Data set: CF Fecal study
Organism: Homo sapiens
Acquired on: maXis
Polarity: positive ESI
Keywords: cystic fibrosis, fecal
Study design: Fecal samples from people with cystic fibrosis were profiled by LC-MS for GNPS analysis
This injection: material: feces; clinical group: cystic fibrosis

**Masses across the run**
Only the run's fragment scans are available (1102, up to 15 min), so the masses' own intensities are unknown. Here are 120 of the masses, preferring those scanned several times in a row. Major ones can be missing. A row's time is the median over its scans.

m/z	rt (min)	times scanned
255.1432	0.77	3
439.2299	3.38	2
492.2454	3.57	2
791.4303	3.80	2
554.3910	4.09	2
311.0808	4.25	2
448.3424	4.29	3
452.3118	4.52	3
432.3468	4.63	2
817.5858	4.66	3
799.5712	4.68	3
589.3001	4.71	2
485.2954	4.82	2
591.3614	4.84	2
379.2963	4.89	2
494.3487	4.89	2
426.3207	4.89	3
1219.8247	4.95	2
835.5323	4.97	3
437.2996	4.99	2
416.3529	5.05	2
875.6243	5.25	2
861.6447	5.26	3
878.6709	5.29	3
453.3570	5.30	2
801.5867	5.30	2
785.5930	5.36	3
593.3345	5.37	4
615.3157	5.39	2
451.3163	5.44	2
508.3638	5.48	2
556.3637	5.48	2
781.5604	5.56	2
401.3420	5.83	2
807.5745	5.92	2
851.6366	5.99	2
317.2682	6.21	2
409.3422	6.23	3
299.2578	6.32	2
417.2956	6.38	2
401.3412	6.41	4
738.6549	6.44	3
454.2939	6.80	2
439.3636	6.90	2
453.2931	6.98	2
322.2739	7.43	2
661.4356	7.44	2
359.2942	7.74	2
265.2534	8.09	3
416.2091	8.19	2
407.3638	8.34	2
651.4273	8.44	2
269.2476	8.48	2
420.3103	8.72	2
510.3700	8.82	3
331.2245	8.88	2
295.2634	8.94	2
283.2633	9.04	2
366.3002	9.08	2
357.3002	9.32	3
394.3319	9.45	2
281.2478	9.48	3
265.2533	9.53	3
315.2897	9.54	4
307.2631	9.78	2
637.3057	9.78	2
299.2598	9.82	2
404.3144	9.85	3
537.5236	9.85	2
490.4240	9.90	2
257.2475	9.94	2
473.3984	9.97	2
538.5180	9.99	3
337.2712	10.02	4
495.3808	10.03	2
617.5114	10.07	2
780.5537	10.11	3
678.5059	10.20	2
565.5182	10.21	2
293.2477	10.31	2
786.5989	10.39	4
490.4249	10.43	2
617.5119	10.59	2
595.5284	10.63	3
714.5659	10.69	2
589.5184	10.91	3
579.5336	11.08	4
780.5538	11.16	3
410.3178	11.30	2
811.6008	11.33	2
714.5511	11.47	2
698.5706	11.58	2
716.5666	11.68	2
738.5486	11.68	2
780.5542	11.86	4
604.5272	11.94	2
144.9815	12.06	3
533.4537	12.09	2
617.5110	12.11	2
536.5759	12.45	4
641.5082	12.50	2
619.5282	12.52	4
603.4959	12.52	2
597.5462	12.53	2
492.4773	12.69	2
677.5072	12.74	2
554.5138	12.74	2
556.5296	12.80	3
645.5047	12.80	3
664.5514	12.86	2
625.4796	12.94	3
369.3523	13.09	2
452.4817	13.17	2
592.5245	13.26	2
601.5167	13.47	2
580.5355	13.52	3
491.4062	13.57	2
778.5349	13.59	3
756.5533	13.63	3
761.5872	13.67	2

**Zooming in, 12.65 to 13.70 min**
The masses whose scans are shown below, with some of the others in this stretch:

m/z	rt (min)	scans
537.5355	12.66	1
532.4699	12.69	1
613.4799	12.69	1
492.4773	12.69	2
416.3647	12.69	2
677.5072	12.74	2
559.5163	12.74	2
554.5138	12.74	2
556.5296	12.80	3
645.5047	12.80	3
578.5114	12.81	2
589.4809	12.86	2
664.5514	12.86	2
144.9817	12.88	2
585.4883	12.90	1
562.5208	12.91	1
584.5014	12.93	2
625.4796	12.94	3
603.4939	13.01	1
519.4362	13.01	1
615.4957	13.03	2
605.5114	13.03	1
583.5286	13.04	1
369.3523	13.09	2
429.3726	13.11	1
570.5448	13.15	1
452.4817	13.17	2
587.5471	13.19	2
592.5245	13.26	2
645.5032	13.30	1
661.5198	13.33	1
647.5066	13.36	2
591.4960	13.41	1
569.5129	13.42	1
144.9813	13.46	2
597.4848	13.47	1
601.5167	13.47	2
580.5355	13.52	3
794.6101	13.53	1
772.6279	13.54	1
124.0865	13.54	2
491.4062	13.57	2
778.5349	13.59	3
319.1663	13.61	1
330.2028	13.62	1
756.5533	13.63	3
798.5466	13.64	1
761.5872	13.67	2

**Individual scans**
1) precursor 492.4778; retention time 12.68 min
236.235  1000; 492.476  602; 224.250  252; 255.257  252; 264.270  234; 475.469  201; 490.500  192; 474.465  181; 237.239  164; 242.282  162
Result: Composition C32H62NO2+; not identified further. (p = 0.94).
Peaks:
m/z 492.476 C32H62NO2+ (precursor)
m/z 474.465 C32H60NO+ (H2O lost)
m/z 236.235 C16H30N+

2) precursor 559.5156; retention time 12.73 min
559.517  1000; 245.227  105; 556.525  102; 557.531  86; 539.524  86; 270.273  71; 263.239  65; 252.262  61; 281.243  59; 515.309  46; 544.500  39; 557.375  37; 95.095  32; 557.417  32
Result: Composition C34H68N2NaO2+; not identified further. This ion alone may not settle the call.

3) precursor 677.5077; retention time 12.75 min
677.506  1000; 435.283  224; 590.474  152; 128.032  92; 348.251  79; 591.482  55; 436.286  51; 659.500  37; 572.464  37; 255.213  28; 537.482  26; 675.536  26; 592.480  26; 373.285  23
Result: Tentative composition C37H70N2NaO7+. (p = 0.85). Class: Carboxylic acids and derivatives.
Candidates for C37H70N2O7 [M+Na]+, with the chance of each:
CC(C)CCCCCCCCCCCC(=O)OC(CCCCCCCCCCCC(C)C)CC(=O)NCC(=O)NC(CO)C(=O)O: 0.40
CCCC(C)CCCCCCCCCC(CC(=O)NCC(=O)NC(CO)C(=O)O)OC(=O)CCCCCCCCCCCC(C)C: 0.10
NAGlySer 15:0/17:0, CCCCCCCCCCCCCCC(=O)OC(CCCCCCCC)CCCCCCCC(=O)NCC(=O)NC(CO)C(=O)O: 0.06
something else: 0.44
Peaks:
m/z 677.506 C37H70N2NaO7+ (precursor)
m/z 537.482 C32H66NaO4+
m/z 435.283 C22H40N2NaO5+
m/z 128.032 C3H7NNaO3+

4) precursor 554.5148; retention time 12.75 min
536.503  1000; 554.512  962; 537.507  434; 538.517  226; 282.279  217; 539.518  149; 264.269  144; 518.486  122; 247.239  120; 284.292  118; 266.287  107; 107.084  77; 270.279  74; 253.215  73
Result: Ion C34H68NO4+, likely [M+H]+ of C34H67NO4; structure open. (p = 0.86). Class: Sphingolipids.
Peaks:
m/z 554.512 C34H68NO4+ (precursor)
m/z 536.503 C34H66NO3+ (H2O lost)
m/z 282.279 C18H36NO+
m/z 270.279 C17H36NO+
m/z 264.269 C18H34N+
m/z 253.215 C16H29O2+
m/z 107.084 C8H11+

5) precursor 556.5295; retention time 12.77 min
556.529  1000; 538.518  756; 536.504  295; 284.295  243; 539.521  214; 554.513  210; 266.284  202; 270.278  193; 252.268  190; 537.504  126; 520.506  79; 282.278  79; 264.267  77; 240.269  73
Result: Ion C34H70NO4+, likely [M+H]+ of C34H69NO4; structure open. (p = 0.97). Class: Sphingolipids.
Peaks:
m/z 556.529 C34H70NO4+ (precursor)
m/z 538.518 C34H68NO3+ (H2O lost)
m/z 520.506 C34H66NO2+ (2 H2O lost)
m/z 284.295 C18H38NO+
m/z 282.278 C18H36NO+
m/z 270.278 C17H36NO+
m/z 266.284 C18H36N+
m/z 264.267 C18H34N+
m/z 252.268 C17H34N+
m/z 240.269 C16H34N+

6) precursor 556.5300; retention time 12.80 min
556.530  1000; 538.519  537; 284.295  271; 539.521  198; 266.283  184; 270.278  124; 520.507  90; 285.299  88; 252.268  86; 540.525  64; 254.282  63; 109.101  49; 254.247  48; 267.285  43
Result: Probably Cer 34:0;O3, C34H69NO4, as [M+H]+. (p = 0.84).
Peaks:
m/z 556.530 C34H70NO4+ (precursor)
m/z 538.519 C34H68NO3+ (H2O lost)
m/z 520.507 C34H66NO2+ (2 H2O lost)
m/z 284.295 C18H38NO+
m/z 270.278 C17H36NO+
m/z 266.283 C18H36N+
m/z 254.247 C16H32NO+
m/z 252.268 C17H34N+
m/z 109.101 C8H13+

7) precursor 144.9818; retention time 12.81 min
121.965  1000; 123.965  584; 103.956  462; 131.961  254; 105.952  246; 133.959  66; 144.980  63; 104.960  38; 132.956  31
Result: Likely inorganic or metal-containing ion. (p = 0.80)

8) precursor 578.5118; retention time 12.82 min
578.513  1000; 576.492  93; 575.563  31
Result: Appears at about the same time as scan 6, and together they fit one molecule, C34H69NO4, as [M+H]+ there and [M+Na]+ here. So this ion is probably C34H69NNaO4+.

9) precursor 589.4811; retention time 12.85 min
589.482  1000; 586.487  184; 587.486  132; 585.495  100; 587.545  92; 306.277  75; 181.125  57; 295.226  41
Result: Composition C35H66NaO5+; not identified further. This scan alone may not settle the call.

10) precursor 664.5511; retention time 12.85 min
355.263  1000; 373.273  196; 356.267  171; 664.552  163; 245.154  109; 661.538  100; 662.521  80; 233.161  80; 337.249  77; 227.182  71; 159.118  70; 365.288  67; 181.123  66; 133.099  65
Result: [M+NH4]+ of C40H70O6; a weak lead is CCCCCCCCCCCCCCCC(=O)OC1CCC2(C)C(C1)CC(O)C1C2CC(O)C2(C)C(C(C)CCC(=O)O)CCC12 or something close to it. (p = 0.52). Class: Steroids and steroid derivatives.
Candidates for C40H70O6 [M+NH4]+, with the chance of each:
CCCCCCCCCCCCCCCC(=O)OC1CCC2(C)C(C1)CC(O)C1C2CC(O)C2(C)C(C(C)CCC(=O)O)CCC12: 0.31
something else: 0.69
Peaks:
m/z 664.552 C40H74NO6+ (precursor)
m/z 365.288 C19H41O6+
m/z 355.263 C24H35O2+
m/z 245.154 C16H21O2+
m/z 181.123 C11H17O2+

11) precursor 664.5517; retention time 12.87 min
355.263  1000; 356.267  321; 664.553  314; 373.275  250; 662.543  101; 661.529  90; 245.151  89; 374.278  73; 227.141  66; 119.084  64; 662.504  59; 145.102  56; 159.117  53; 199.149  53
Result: Ion C40H74NO6+, likely [M+NH4]+ of C40H70O6; structure open. (p = 0.72). Class: Steroids and steroid derivatives. This scan alone may not settle the call.
Candidates for C40H70O6 [M+NH4]+, with the chance of each:
CCCCCCCCCCCCCCCC(=O)OC1CCC2(C)C(C1)CC(O)C1C2CC(O)C2(C)C(C(C)CCC(=O)O)CCC12: 0.28
something else: 0.72
Peaks:
m/z 664.553 C40H74NO6+ (precursor)
m/z 355.263 C24H35O2+
m/z 159.117 C12H15+

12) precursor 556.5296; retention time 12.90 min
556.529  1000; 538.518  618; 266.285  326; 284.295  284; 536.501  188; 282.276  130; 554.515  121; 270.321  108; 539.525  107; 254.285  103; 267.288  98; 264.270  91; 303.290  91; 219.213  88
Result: Ion C34H70NO4+, likely [M+H]+ of C34H69NO4; structure open. (p = 0.94). Class: Sphingolipids.
Peaks:
m/z 556.529 C34H70NO4+ (precursor)
m/z 538.518 C34H68NO3+ (H2O lost)
m/z 303.290 C18H39O3+
m/z 284.295 C18H38NO+
m/z 266.285 C18H36N+
m/z 254.285 C17H36N+

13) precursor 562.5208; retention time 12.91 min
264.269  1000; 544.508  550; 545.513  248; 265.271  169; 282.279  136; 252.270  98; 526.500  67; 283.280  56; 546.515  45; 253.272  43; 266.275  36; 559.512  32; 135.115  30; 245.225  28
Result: The fragments point to ceramide: Cer 18:1;O2/18:2, C36H67NO3, [M+H]+.
Peaks:
m/z 544.508 C36H66NO2+ (H2O lost)
m/z 282.279 C18H36NO+
m/z 264.269 C18H34N+

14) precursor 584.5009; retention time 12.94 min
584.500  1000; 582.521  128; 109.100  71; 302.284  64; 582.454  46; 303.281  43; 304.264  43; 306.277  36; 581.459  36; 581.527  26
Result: Elutes with scan 13, and together they fit one molecule, C36H67NO3, as [M+H]+ there and [M+Na]+ here. The ion is then C36H67NNaO3+.

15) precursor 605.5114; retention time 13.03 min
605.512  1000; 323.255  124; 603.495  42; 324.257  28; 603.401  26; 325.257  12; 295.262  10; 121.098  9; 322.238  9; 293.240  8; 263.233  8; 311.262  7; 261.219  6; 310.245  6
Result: Ion C36H70NaO5+, likely [M+Na]+ of C36H70O5; structure open. (p = 0.91). Class: Fatty Acyls. This ion alone may not settle the call.
Peaks:
m/z 605.512 C36H70NaO5+ (precursor)
m/z 323.255 C18H36NaO3+
m/z 295.262 C19H35O2+
m/z 263.233 C16H32NaO+

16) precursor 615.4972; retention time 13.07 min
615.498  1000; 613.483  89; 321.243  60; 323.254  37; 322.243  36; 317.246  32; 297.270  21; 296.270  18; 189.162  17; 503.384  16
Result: Tentative composition C39H67O5+.

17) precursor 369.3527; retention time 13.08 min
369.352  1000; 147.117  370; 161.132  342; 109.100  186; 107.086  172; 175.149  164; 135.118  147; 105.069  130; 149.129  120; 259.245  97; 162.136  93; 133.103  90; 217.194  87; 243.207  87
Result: Composition C27H45+; not identified further. (p = 0.98). Class: Steroids and steroid derivatives. This scan alone may not settle the call.
Peaks:
m/z 369.352 C27H45+ (precursor)
m/z 217.194 C16H25+
m/z 161.132 C12H17+
m/z 147.117 C11H15+
m/z 109.100 C8H13+
m/z 107.086 C8H11+
m/z 105.069 C8H9+

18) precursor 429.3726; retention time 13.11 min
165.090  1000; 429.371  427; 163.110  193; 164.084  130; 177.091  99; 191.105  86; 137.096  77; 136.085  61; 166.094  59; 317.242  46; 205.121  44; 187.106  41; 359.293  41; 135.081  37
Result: Composition C29H49O2+; not identified further. (p = 0.95). Class: Prenol lipids.
Candidates, with the chance of each:
Cc1c(C)c2c(c(C)c1O)CCC(C)(C=CCC(C)CCCC(C)CCCC(C)C)O2 as [M+H]+: 0.25
13-hydroxy-alpha-tocopherol, Cc1c(C)c2c(c(C)c1O)CCC(C)(CCCC(C)CCCC(C)CCCC(C)CO)O2 as [M+H-H2O]+: 0.05
C=C(C)C(CCC(C)CCCC(C)C)CCC1(C)CCc2c(C)c(O)c(C)c(C)c2O1 as [M+H]+: 0.04
Cc1c(C)c2c(c(C)c1O)CCC(C)(CCCC(C)CCCC(C)CCCC(C)(C)O)O2 as [M+H-H2O]+: 0.04
something else: 0.62
Peaks:
m/z 429.371 C29H49O2+ (precursor)
m/z 359.293 C24H39O2+ (C5H10 lost)
m/z 205.121 C13H17O2+
m/z 191.105 C12H15O2+
m/z 177.091 C11H13O2+
m/z 165.090 C10H13O2+
m/z 137.096 C9H13O+

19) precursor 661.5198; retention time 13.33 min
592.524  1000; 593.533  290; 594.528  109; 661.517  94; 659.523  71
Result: Likely inorganic or metal-containing ion. (p = 0.65)

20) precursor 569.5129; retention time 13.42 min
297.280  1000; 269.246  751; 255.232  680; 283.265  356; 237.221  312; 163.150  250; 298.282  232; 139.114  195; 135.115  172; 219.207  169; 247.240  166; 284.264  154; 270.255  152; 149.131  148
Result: Tentative composition C35H69O5+.
Peaks:
m/z 297.280 C19H37O2+
m/z 269.246 C17H33O2+
m/z 255.232 C16H31O2+
m/z 247.240 C18H31+
m/z 237.221 C16H29O+
m/z 149.131 C11H17+

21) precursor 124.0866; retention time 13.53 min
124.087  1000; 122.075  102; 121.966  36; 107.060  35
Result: Ion C6H10N3+, likely [M+H]+ of C6H9N3; structure open.

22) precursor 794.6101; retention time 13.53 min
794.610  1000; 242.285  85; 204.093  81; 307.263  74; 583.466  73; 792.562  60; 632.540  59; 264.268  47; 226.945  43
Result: Composition C44H85NNaO9+; not identified further. This ion alone may not settle the call.

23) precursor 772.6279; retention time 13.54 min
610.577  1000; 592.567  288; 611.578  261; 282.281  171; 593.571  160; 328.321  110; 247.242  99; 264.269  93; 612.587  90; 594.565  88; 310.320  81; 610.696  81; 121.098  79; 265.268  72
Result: Ion C44H86NO9+, likely [M+H]+ of C44H85NO9; structure open. (p = 0.95). Class: Sphingolipids.
Peaks:
m/z 610.577 C38H76NO4+
m/z 592.567 C38H74NO3+
m/z 328.321 C20H42NO2+
m/z 264.269 C18H34N+
m/z 247.242 C18H31+

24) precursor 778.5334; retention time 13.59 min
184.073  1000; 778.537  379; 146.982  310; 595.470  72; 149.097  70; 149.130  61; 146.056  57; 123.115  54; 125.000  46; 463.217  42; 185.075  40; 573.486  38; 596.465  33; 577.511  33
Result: Lipid PC 36:6 (C44H76NO8P, [M+H]+); chains and positions are not fixed. (p = 0.96).
Peaks:
m/z 778.537 C44H77NO8P+ (precursor)
m/z 184.073 C5H15NO4P+
m/z 149.097 C10H13O+
m/z 125.000 C2H6O4P+

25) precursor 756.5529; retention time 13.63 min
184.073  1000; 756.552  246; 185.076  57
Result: Ion C42H79NO8P+, likely [M+H]+ of C42H78NO8P; structure open. (p = 0.98). Class: Glycerophospholipids.
Peaks:
m/z 756.552 C42H79NO8P+ (precursor)
m/z 184.073 C5H15NO4P+

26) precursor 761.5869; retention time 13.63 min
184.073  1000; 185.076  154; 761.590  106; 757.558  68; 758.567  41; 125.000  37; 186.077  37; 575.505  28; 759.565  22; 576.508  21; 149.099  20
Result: Probably PC 34:1, C42H82NO8P, as [M+H]+. What was isolated is the M+1 isotope of that ion. (p = 0.87)

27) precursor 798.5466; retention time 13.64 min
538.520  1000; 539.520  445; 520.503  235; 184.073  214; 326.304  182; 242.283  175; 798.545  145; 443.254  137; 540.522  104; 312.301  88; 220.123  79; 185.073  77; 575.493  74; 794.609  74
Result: Ion C40H81NO12P+, likely [M+H]+ of C40H80NO12P; structure open. (p = 0.92). Class: Sphingolipids.
Peaks:
m/z 798.545 C40H81NO12P+ (precursor)
m/z 538.520 C34H68NO3+
m/z 326.304 C20H40NO2+
m/z 242.283 C16H36N+
m/z 184.073 C5H15NO4P+

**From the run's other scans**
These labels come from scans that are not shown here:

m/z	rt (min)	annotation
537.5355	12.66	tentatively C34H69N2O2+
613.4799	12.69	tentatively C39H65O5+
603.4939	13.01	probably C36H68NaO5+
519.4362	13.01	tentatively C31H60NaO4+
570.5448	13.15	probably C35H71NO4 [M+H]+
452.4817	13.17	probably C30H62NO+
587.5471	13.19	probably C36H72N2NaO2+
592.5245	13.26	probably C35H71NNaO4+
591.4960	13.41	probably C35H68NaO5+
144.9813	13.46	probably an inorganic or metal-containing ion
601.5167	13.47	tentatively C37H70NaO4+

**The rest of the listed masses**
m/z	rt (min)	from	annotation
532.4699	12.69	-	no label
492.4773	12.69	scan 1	C32H62NO2+
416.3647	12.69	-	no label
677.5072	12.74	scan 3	tentatively C37H70N2NaO7+
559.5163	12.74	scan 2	probably C34H68N2NaO2+
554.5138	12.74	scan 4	probably C34H67NO4 [M+H]+
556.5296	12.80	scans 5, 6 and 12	likely Cer 34:0;O3, C34H69NO4 [M+H]+
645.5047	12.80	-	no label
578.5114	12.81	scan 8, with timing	probably [M+Na]+ of the molecule that gives 556.5296 (likely Cer 34:0;O3)
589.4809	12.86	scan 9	probably C35H66NaO5+
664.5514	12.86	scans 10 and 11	tentatively CCCCCCCCCCCCCCCC(=O)OC1CCC2(C)C(C1)CC(O)C1C2CC(O)C2(C)C(C(C)CCC(=O)O)CCC12 or an isomer, C40H70O6 [M+NH4]+
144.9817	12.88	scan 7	probably an inorganic or metal-containing ion
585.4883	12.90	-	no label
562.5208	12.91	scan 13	Cer 18:1;O2/18:2, C36H67NO3 [M+H]+
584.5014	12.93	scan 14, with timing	probably [M+Na]+ of the molecule that gives 562.5208 (Cer 18:1;O2/18:2)
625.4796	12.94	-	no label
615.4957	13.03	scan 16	tentatively C39H67O5+
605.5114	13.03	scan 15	probably C36H70O5 [M+Na]+
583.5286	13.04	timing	probably [M+H]+ of the molecule that gives 605.5114 (C36H70O5)
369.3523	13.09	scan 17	probably C27H45+
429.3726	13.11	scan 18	C29H49O2+
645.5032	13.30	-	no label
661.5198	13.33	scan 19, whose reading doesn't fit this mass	no label
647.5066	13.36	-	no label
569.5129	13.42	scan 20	tentatively C35H69O5+
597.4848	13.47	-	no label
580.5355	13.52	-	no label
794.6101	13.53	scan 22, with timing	probably [M+Na]+ of the molecule that gives 772.6279 (C44H85NO9)
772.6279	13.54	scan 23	probably C44H85NO9 [M+H]+
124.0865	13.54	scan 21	probably C6H9N3 [M+H]+
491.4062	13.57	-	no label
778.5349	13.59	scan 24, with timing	PC 36:6, C44H76NO8P [M+H]+, though it may just be [M+Na]+ of the molecule that gives 756.5533 (C42H78NO8P)
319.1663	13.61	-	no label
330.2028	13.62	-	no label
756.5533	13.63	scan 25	probably C42H78NO8P [M+H]+
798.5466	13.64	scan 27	probably C40H80NO12P [M+H]+
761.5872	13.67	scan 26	perhaps an isotope peak of C42H83NO8P+

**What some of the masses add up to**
- At 12.80 min, 2 masses probably come from one molecule, likely Cer 34:0;O3 (C34H69NO4): 556.5296 [M+H]+ and 578.5114 [M+Na]+.
- At 12.91 min, 2 masses probably come from one molecule, Cer 18:1;O2/18:2 (C36H67NO3): 562.5208 [M+H]+ and 584.5014 [M+Na]+.
- At 13.03 min, 2 masses probably come from one molecule, C36H70O5: 605.5114 [M+Na]+ and 583.5286 [M+H]+.
- At 13.54 min, 2 masses probably come from one molecule, C44H85NO9: 772.6279 [M+H]+ and 794.6101 [M+Na]+.